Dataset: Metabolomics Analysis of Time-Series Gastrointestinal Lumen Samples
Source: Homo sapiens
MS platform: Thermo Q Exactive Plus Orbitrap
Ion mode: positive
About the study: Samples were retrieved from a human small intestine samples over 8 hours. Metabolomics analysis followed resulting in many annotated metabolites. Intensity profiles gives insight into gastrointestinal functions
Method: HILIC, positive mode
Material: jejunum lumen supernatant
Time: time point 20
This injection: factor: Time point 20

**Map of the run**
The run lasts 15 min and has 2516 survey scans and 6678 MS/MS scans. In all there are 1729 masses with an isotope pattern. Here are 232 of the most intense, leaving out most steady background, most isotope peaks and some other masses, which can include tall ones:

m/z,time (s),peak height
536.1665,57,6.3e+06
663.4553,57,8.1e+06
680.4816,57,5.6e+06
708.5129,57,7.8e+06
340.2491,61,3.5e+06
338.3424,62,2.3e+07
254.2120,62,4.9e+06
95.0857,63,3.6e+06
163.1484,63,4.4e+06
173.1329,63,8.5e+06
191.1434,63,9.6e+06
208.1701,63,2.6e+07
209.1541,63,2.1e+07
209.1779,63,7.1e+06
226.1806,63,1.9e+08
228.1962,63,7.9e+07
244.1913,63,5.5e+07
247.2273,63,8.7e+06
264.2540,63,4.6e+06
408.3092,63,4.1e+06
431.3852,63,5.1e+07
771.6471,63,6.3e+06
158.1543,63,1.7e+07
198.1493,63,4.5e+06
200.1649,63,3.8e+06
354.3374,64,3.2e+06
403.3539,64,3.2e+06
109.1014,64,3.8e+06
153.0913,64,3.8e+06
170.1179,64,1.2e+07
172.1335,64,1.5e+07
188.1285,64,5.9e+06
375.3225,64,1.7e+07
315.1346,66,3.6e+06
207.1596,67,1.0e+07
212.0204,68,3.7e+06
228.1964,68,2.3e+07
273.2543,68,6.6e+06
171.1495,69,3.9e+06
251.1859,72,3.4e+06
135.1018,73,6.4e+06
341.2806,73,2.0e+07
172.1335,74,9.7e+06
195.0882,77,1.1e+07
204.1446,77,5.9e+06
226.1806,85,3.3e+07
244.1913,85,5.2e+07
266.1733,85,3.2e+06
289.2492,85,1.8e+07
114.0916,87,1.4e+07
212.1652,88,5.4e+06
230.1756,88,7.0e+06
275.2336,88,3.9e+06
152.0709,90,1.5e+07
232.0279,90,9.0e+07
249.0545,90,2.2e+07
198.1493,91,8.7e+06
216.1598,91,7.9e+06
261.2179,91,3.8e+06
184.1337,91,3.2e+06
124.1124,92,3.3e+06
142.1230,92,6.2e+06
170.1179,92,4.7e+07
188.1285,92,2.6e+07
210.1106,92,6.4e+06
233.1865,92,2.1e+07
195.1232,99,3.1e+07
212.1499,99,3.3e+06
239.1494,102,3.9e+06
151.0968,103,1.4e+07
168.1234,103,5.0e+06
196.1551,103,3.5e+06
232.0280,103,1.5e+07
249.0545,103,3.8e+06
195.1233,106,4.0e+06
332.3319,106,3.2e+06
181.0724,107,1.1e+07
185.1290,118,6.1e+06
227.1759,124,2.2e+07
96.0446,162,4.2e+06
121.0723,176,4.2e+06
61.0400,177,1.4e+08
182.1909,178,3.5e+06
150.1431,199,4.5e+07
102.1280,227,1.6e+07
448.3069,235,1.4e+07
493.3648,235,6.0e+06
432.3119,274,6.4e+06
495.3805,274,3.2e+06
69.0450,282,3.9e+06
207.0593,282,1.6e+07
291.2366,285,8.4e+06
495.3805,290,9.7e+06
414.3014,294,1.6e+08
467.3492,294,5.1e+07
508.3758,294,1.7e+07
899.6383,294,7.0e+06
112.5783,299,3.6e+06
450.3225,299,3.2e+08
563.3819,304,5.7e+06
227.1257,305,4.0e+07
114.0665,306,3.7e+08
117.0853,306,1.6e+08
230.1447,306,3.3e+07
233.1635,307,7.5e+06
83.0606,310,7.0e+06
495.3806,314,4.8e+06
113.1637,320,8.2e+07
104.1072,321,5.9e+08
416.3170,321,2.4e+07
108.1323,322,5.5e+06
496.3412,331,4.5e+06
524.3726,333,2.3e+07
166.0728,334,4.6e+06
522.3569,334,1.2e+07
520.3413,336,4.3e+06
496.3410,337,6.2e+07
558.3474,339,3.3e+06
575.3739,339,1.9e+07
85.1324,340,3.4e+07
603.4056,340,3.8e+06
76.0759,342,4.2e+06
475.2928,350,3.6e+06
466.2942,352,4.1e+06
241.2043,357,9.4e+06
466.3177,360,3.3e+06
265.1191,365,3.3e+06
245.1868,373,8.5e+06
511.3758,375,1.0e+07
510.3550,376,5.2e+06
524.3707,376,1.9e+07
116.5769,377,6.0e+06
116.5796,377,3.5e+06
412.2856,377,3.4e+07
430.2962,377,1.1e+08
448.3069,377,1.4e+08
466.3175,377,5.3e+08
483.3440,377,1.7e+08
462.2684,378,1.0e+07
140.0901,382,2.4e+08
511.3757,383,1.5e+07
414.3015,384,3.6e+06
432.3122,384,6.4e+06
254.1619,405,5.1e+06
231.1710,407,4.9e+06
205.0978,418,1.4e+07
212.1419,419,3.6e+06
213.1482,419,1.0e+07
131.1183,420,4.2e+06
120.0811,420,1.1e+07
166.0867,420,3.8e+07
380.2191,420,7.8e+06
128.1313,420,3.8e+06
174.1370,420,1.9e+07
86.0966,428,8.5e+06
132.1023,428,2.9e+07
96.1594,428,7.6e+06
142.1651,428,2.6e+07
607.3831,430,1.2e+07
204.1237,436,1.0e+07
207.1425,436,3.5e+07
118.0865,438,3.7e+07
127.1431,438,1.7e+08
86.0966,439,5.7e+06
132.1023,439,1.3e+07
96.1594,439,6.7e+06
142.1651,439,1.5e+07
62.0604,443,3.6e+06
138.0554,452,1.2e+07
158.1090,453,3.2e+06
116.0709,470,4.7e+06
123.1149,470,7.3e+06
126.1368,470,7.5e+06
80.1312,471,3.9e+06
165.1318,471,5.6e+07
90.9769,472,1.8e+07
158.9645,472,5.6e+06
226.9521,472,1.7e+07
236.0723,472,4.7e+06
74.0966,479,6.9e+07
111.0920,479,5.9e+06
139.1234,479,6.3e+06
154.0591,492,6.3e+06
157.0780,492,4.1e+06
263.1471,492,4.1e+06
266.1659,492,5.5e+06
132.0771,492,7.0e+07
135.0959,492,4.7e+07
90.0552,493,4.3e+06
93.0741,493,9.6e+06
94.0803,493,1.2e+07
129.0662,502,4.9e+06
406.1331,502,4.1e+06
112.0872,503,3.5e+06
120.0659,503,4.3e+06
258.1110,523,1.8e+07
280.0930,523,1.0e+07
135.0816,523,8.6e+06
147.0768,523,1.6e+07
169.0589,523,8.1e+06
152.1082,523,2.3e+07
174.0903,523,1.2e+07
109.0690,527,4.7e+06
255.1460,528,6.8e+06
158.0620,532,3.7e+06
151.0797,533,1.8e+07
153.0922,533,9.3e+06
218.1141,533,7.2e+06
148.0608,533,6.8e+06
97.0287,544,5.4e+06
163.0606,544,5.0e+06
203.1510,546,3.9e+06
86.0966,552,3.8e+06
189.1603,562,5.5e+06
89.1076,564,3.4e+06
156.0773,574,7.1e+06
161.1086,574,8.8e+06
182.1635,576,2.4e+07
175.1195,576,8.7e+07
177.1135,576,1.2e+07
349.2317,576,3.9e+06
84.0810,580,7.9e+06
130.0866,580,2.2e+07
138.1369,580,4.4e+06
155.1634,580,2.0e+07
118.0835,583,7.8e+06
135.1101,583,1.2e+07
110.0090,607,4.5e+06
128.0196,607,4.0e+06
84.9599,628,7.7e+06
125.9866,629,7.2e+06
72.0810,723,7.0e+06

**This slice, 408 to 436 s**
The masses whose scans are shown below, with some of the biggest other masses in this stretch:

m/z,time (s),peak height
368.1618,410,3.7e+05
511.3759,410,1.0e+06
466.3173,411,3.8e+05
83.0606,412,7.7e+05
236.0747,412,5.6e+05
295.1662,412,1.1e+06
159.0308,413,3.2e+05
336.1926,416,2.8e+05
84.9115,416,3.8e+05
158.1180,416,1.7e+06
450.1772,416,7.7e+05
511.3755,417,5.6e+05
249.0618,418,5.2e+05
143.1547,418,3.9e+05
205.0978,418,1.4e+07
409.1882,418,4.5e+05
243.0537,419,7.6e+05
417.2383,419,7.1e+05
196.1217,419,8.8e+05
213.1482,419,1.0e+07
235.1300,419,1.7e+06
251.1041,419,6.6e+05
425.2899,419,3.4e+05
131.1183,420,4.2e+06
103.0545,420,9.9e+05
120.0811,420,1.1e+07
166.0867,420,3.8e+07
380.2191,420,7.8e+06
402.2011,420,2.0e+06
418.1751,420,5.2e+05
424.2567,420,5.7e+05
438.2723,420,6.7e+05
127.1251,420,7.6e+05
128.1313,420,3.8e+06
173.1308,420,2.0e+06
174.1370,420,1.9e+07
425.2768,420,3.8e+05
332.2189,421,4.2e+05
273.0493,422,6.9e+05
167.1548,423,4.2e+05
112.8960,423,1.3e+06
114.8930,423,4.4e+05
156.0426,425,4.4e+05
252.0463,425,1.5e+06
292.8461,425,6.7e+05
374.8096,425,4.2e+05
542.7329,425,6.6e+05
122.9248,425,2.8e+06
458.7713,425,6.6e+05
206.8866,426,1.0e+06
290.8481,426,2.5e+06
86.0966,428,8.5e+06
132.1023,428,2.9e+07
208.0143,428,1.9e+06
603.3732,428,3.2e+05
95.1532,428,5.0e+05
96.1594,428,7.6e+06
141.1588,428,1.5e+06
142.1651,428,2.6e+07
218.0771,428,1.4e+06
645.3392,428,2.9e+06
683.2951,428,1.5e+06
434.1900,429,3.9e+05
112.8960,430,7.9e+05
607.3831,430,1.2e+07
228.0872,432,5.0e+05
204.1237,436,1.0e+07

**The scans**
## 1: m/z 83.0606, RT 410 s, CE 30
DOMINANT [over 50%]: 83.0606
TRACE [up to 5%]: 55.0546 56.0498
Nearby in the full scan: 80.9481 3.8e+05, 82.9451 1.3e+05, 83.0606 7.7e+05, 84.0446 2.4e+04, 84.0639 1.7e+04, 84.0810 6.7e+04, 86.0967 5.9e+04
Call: Ion C4H7N2+, likely [M+H]+ of C4H6N2; structure open. A better scan would help confirm this. Estimated probability 0.86.
Peak assignments: 83.0606 precursor | 56.0498 C3H6N+ (loss of HCN)
Possible structures for C4H6N2 [M+H]+ (probability): Fomepizole, Cc1cn[nH]c1, p=0.31 | 4-methylimidazole, Cc1cnc[nH]1, p=0.05 | N-methylpyrazole, Cn1cccn1, p=0.03 | 5-methyl-1H-pyrazole, Cc1ccn[nH]1, p=0.03 | 1-Methylimidazole, Cn1ccnc1, p=0.03 | not listed, p=0.55

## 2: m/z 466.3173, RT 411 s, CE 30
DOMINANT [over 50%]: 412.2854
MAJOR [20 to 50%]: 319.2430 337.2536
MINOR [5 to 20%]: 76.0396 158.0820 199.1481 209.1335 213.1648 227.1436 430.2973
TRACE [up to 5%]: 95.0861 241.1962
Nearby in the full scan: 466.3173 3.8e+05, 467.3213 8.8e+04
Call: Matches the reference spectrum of glycocholic acid. Formula C26H43NO6, ion [M+H]+, structure CC(CCC(=O)NCC(=O)O)C1CCC2C3C(O)CC4CC(O)CCC4(C)C3CC(O)C12C.
Peak assignments: 430.2973 C26H40NO4+ (loss of 2 H2O) | 412.2854 C26H38NO3+ (loss of 3 H2O) | 337.2536 C24H33O+ | 319.2430 C24H31+ | 241.1962 C18H25+ | 227.1436 C16H19O+ | 213.1648 C16H21+ | 209.1335 C16H17+ | 199.1481 C15H19+ | 158.0820 C7H12NO3+ from *C(C)CCC(=O)NCC(=O)O | 76.0396 C2H6NO2+

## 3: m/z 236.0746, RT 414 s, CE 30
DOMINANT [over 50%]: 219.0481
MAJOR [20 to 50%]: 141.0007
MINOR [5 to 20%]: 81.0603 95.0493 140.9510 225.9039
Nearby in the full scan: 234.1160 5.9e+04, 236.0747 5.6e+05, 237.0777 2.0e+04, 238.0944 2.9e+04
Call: C12H10O2S, seen as [M+NH4]+; assigned to Diphenylsulfone, O=S(=O)(c1ccccc1)c1ccccc1. Estimated probability 0.95. Likely class: Benzene and substituted derivatives.
Peak assignments: 219.0481 C12H11O2S+ (loss of NH3) | 141.0007 C6H5O2S+ from *S(=O)(=O)c1ccccc1 | 95.0493 C6H7O+ (loss of C6H7NOS)
Possible structures for C12H10O2S [M+NH4]+ (probability): Diphenylsulfone, O=S(=O)(c1ccccc1)c1ccccc1, p=0.95 | not listed, p=0.05

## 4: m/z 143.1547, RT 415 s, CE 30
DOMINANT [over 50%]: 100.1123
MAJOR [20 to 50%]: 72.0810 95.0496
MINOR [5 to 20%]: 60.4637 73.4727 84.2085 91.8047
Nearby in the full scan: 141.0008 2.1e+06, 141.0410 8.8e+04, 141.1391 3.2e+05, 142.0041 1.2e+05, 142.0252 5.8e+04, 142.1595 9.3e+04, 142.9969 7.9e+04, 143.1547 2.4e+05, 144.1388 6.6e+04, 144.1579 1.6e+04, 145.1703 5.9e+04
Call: Ion formula C8H19N2+; adduct and structure open. Estimated probability 0.99.
Peak assignments: 100.1123 C6H14N+ (loss of C2H5N) | 72.0810 C4H10N+ (loss of C4H9N)

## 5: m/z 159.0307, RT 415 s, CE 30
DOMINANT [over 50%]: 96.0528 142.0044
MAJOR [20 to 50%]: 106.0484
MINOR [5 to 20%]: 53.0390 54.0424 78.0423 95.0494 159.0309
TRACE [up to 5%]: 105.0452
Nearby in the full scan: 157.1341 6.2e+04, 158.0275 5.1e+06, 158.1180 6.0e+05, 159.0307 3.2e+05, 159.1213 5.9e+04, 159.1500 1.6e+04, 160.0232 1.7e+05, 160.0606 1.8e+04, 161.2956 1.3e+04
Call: Neutral losses: NH3 to 142.0044. Fragments with one fitting formula: 95.0494 C6H7O+, 53.0390 C4H5+. No confident formula. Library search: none.

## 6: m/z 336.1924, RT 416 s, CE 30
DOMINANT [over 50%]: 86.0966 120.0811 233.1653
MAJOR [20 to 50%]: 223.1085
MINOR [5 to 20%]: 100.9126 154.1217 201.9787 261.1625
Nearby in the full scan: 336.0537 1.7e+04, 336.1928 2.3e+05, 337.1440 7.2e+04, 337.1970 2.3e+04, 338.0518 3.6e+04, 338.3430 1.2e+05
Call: [M+H]+ of C17H25N3O4; a weak lead is Leu-Phe-Gly, CC(C)CC(N)C(=O)NC(Cc1ccccc1)C(=O)NCC(=O)O or something close to it. Estimated probability 0.52. Likely class: Polypeptides.
Peak assignments: 233.1653 C14H21N2O+ (loss of C3H5NO3) | 223.1085 C11H15N2O3+ (loss of C6H11NO) | 120.0811 C8H10N+ | 86.0966 C5H12N+
Possible structures for C17H25N3O4 [M+H]+ (probability): Leu-Phe-Gly, CC(C)CC(N)C(=O)NC(Cc1ccccc1)C(=O)NCC(=O)O, p=0.38 | Ile-Phe-Gly, CCC(C)C(N)C(=O)NC(Cc1ccccc1)C(=O)NCC(=O)O, p=0.07 | not listed, p=0.55

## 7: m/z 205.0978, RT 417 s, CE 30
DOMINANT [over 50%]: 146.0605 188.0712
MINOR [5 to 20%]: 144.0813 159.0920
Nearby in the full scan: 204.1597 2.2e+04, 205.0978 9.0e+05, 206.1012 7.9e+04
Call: Tryptophan, C11H12N2O2, [M+H]+, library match (level 2). SMILES NC(Cc1c[nH]c2ccccc12)C(=O)O Ambiguous: O=C(O)CNCc1c[nH]c2ccccc12 fits too.
Peak assignments: 188.0712 C11H10NO2+ (loss of NH3) | 159.0920 C10H11N2+ (loss of CH2O2) | 146.0605 C9H8NO+ (loss of C2H5NO) | 144.0813 C10H10N+ (loss of CH3NO2)

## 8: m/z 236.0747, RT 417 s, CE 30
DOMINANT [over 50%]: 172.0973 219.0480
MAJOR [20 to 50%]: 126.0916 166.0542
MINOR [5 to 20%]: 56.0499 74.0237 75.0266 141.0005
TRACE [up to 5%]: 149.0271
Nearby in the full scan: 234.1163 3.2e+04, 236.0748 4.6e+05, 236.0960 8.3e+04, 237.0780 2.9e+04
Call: Ion formula C12H14NO2S+; adduct and structure open. A better scan would help confirm this. Much of the strong signal is not assigned to this ion.

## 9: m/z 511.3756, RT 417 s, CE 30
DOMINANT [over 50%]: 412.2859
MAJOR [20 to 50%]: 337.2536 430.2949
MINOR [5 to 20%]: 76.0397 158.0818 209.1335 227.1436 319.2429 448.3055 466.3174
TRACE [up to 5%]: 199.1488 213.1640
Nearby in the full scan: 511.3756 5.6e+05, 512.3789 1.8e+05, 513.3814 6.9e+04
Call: Ion C28H51N2O6+, likely [M+NH4]+ of C28H47NO6; structure open.

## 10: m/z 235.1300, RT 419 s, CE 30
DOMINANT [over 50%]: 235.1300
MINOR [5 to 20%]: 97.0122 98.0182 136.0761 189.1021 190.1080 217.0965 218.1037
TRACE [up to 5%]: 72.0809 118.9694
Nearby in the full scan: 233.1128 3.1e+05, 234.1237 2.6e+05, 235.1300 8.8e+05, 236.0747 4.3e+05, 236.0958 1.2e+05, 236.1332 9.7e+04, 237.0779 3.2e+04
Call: Neutral losses: NH3 to 218.1037, CH3NO to 190.1080. Fragments with one fitting formula: 72.0809 C4H10N+. No confident formula. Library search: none.

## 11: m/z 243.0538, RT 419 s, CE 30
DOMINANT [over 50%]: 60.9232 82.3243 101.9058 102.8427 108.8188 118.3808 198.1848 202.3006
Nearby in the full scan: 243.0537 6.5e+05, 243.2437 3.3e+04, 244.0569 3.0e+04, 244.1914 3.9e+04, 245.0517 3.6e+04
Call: Comes out with scan 7, and the two masses fit one molecule, C11H12N2O2, as [M+H]+ there and [M+K]+ here. That would make the ion C11H12KN2O2+.

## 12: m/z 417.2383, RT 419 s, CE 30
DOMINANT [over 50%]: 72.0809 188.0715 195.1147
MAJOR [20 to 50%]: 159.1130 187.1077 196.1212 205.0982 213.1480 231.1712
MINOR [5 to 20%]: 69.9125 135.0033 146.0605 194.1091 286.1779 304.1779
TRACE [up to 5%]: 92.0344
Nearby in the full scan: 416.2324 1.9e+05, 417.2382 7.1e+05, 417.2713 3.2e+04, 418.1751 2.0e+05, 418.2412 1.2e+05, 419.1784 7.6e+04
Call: Fragments with one fitting formula: 159.1130 C7H15N2O2+, 72.0809 C4H10N+. Candidate ion formulas, none certain: C17H34N6O4P+, score 0.20. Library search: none.

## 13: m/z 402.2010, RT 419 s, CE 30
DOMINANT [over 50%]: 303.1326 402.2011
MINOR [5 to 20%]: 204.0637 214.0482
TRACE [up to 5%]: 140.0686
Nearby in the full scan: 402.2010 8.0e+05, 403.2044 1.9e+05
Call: [M+Na]+ of C19H29N3O5; a weak lead is Val-tyr-val, CC(C)C(N)C(=O)NC(Cc1ccc(O)cc1)C(=O)NC(C(=O)O)C(C)C or something close to it. Estimated probability 0.60.
Peak assignments: 402.2011 precursor | 303.1326 C14H20N2NaO4+ (loss of C5H9NO) | 214.0482 C10H9NNaO3+ (loss of C9H20N2O2) | 204.0637 C9H11NNaO3+ (loss of C10H18N2O2) | 140.0686 C5H11NNaO2+

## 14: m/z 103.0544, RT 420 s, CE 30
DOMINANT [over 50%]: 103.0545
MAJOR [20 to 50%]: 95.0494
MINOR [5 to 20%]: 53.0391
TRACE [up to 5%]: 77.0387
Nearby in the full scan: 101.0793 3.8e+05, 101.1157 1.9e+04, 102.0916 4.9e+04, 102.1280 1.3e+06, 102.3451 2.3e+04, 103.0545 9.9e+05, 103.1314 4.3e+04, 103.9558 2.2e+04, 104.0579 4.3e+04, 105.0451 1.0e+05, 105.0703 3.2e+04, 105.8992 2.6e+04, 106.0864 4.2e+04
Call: Ion formula C8H7+; adduct and structure open. Possibly formed in the source.

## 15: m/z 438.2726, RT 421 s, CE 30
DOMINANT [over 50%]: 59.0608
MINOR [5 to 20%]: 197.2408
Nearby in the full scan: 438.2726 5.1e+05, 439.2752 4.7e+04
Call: Fragments with one fitting formula: 59.0608 C2H7N2+. Candidate ion formulas, none certain: C21H36N5O5+, score 0.75. The first would be C21H35N5O5 as [M+H]+. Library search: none.

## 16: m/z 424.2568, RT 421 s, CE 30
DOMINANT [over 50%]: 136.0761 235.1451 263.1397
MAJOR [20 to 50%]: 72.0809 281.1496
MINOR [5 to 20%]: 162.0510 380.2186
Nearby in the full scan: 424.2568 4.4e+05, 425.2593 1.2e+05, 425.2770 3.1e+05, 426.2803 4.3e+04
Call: Fragments with one fitting formula: 136.0761 C8H10NO+, 72.0809 C4H10N+. Often a marker: 136.0761 (tyrosine immonium); isomers are possible. No confident formula. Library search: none.

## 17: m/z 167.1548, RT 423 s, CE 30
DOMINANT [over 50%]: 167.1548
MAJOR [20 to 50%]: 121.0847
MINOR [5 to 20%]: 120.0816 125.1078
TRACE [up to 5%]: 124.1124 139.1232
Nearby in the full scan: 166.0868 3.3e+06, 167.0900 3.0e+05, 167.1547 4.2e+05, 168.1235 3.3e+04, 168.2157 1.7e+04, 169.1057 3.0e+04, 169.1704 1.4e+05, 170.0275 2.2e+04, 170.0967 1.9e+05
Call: Tentative composition C10H19N2+.

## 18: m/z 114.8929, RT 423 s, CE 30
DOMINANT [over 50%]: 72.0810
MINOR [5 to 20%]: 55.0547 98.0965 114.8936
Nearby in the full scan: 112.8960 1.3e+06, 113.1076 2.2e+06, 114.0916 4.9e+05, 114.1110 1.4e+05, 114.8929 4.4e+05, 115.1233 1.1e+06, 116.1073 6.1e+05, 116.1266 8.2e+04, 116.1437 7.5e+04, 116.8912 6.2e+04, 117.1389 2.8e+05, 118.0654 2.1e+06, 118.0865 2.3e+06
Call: No confident formula. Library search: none. The spectrum may be mixed.

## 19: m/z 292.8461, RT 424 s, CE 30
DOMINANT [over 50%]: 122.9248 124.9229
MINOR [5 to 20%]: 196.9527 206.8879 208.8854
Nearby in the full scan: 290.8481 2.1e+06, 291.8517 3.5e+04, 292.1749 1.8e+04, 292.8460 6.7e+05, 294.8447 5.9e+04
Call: Likely inorganic or metal-containing ion. Estimated probability 0.80.

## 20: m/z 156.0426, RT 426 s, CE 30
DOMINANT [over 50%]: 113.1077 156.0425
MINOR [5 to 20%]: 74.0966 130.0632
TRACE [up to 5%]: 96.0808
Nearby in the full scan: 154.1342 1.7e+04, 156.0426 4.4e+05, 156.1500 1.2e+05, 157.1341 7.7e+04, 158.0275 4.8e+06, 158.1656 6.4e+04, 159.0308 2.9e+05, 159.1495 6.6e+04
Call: No confident formula. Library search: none.

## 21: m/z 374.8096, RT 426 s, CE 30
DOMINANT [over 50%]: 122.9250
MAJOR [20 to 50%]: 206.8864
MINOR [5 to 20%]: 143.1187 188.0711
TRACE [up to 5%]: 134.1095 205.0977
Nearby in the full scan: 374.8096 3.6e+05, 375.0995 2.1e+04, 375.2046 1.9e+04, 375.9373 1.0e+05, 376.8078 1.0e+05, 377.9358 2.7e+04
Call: Likely inorganic or metal-containing ion. Estimated probability 0.80.

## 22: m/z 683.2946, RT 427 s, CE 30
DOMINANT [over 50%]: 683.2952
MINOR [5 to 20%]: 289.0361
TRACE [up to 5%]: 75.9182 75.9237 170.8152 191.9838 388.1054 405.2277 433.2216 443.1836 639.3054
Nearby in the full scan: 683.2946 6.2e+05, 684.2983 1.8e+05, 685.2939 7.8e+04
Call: Candidate ion formulas, none certain: C34H43N4O11+, score 0.12. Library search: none.

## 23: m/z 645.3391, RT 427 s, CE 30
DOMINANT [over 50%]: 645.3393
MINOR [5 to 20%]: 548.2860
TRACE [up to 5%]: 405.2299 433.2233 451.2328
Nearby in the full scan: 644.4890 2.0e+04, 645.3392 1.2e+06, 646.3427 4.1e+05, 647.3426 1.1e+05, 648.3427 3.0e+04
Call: [M+K]+ of C30H50N6O7; a weak lead is CC(C)C(NC(=O)C1CCCN1)C(=O)NC(C(=O)NC(C(=O)N1CCCC1C(=O)N1CCCC1C(=O)O)C(C)C)C(C)C or something close to it. Estimated probability 0.56. Likely class: Polypeptides. Another ion of the same compound would help confirm this.
Peak assignments: 645.3393 precursor | 548.2860 C25H43KN5O6+ (loss of C5H7NO) | 451.2328 C20H36KN4O5+ (loss of C10H14N2O2)

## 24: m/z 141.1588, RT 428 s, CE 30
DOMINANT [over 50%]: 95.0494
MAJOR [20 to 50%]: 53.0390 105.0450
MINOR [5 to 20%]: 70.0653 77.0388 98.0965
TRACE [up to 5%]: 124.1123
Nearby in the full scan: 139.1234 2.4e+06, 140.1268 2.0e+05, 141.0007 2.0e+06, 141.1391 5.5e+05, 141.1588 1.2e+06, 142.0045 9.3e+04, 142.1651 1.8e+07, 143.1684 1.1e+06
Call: No confident formula. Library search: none. The spectrum may be mixed.

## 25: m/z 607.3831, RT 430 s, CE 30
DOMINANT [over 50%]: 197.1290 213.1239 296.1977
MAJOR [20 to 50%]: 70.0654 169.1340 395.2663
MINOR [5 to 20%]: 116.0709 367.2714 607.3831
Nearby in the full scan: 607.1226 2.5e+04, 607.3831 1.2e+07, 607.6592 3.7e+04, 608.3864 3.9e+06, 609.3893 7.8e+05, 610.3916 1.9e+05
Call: Elutes with scan 23, and together they fit one molecule, C30H50N6O7, as [M+K]+ there and [M+H]+ here. [M+H]+ of C30H50N6O7; a weak lead is CC(C)C(NC(=O)C1CCCN1)C(=O)NC(C(=O)NC(C(=O)N1CCCC1C(=O)N1CCCC1C(=O)O)C(C)C)C(C)C or something close to it. Estimated probability 0.62. Likely class: Polypeptides.
Peak assignments: 607.3831 precursor | 395.2663 C20H35N4O4+ | 367.2714 C19H35N4O3+ | 296.1977 C15H26N3O3+ | 213.1239 C10H17N2O3+ | 197.1290 C10H17N2O2+ | 169.1340 C9H17N2O+ | 116.0709 C5H10NO2+ | 70.0654 C4H8N+

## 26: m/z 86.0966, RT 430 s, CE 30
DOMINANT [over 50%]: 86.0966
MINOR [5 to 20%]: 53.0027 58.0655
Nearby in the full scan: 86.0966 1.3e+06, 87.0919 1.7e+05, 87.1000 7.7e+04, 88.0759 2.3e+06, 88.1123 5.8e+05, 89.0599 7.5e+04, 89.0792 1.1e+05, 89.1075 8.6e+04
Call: Ion formula C5H12N+; adduct and structure open. Possibly formed in the source.

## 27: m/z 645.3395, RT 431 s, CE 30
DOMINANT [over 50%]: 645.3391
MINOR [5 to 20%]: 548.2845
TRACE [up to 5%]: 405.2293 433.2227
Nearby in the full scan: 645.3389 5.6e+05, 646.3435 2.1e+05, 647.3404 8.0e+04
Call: [M+K]+ of C30H50N6O7; a weak lead is CC(C)C(NC(=O)C1CCCN1)C(=O)NC(C(=O)NC(C(=O)N1CCCC1C(=O)N1CCCC1C(=O)O)C(C)C)C(C)C or something close to it. Estimated probability 0.56. Likely class: Polypeptides. Another ion of the same compound would help confirm this.
Peak assignments: 645.3391 precursor | 548.2845 C25H43KN5O6+ (loss of C5H7NO) | 405.2293 C23H33O6+

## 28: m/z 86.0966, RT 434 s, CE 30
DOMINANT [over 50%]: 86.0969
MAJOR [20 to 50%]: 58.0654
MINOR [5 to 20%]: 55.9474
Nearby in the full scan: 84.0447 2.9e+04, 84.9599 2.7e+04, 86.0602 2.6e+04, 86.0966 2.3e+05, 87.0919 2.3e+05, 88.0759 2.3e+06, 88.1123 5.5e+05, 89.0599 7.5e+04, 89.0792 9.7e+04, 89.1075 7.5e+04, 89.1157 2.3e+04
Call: Ion formula C5H12N+; adduct and structure open. A better scan would help confirm this. Estimated probability 0.97.
Peak assignments: 86.0969 precursor | 58.0654 C3H8N+ (loss of C2H4)
Possible structures for C5H11N [M+H]+ (probability): 2-ethyl-2-methylaziridine, CCC1(C)CN1, p=0.05 | 2-ethyl-3-methylaziridine, CCC1NC1C, p=0.04 | 2-ethyl-1-methylaziridine, CCC1CN1C, p=0.03 | not listed, p=0.88

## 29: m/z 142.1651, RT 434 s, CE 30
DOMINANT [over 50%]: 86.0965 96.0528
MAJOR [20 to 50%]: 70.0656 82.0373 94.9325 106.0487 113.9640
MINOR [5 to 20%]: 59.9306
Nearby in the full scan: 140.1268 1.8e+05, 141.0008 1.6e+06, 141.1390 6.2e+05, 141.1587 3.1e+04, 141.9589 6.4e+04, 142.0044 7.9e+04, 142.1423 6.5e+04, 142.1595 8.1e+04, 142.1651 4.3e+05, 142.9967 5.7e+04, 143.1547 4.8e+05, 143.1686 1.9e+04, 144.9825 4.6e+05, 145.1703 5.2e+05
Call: No confident formula. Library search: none.

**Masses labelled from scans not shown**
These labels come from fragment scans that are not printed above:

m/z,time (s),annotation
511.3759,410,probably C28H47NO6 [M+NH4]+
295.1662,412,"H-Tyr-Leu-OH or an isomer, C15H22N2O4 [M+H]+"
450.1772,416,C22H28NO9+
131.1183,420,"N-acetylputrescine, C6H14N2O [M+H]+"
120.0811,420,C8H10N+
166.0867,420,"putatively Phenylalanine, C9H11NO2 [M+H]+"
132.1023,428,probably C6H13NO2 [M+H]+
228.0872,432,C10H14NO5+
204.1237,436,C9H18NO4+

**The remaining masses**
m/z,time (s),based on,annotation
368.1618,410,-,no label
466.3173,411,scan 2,"putatively glycocholic acid, C26H43NO6 [M+H]+"
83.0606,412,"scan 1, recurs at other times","probably C4H6N2 [M+H]+ (perhaps background, or a peak's tail)"
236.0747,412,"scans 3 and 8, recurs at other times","Diphenylsulfone, C12H10O2S [M+NH4]+, usually a lab contaminant (perhaps background, or a peak's tail)"
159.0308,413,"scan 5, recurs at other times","no label (perhaps background, or a peak's tail)"
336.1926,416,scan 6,"tentatively Leu-Phe-Gly or an isomer, C17H25N3O4 [M+H]+"
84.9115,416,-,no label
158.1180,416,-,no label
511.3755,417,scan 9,probably C28H47NO6 [M+NH4]+
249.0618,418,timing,probably [M+2Na-H]+ of the molecule that gives 205.0978 (putatively Tryptophan or an isomer)
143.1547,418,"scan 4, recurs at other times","C8H19N2+ (perhaps background, or a peak's tail)"
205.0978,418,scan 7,"putatively Tryptophan or an isomer, C11H12N2O2 [M+H]+"
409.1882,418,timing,probably [2M+H]+ of the molecule that gives 205.0978 (putatively Tryptophan or an isomer)
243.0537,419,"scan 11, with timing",probably [M+K]+ of the molecule that gives 205.0978 (putatively Tryptophan or an isomer)
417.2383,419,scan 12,no label
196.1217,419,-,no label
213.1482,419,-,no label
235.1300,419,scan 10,no label
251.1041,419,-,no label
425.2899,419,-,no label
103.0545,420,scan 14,probably C8H7+
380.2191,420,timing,probably [M+H]+ of the molecule that gives 402.2011 (tentatively Val-tyr-val or an isomer)
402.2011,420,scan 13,"tentatively Val-tyr-val or an isomer, C19H29N3O5 [M+Na]+"
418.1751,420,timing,probably [M+K]+ of the molecule that gives 402.2011 (tentatively Val-tyr-val or an isomer)
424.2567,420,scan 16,no label
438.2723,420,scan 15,no label
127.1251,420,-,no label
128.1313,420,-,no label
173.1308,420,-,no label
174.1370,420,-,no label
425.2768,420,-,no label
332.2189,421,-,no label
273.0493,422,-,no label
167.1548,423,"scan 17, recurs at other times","tentatively C10H19N2+ (perhaps background, or a peak's tail)"
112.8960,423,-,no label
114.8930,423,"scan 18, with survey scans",probably an isotope peak of 112.8960
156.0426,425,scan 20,no label
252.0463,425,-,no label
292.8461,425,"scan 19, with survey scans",probably an isotope peak of 290.8481
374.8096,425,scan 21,probably an inorganic or metal-containing ion
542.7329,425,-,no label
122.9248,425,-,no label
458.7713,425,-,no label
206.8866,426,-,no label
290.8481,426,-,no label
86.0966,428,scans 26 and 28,probably C5H12N+
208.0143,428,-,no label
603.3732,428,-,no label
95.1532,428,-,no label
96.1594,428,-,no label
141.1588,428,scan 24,no label
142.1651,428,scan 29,no label
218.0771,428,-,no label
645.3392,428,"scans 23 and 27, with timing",probably [M+K]+ of the molecule that gives 607.3831 (C30H50N6O7)
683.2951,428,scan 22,no label
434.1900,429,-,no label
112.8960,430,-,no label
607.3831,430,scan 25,"tentatively CC(C)C(NC(=O)C1CCCN1)C(=O)NC(C(=O)NC(C(=O)N1CCCC1C(=O)N1CCCC1C(=O)O)C(C)C)C(C)C or an isomer, C30H50N6O7 [M+H]+"

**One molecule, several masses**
- At 418 s, 4 masses probably come from one molecule, putatively Tryptophan or an isomer (C11H12N2O2): 205.0978 [M+H]+, 243.0537 [M+K]+, 249.0618 [M+2Na-H]+ and 409.1882 [2M+H]+.
- At 420 s, 3 masses probably come from one molecule, tentatively Val-tyr-val or an isomer (C19H29N3O5): 402.2011 [M+Na]+, 380.2191 [M+H]+ and 418.1751 [M+K]+.
- At 430 s, 2 masses probably come from one molecule, tentatively CC(C)C(NC(=O)C1CCCN1)C(=O)NC(C(=O)NC(C(=O)N1CCCC1C(=O)N1CCCC1C(=O)O)C(C)C)C(C)C or an isomer (C30H50N6O7): 607.3831 [M+H]+ and 645.3392 [M+K]+.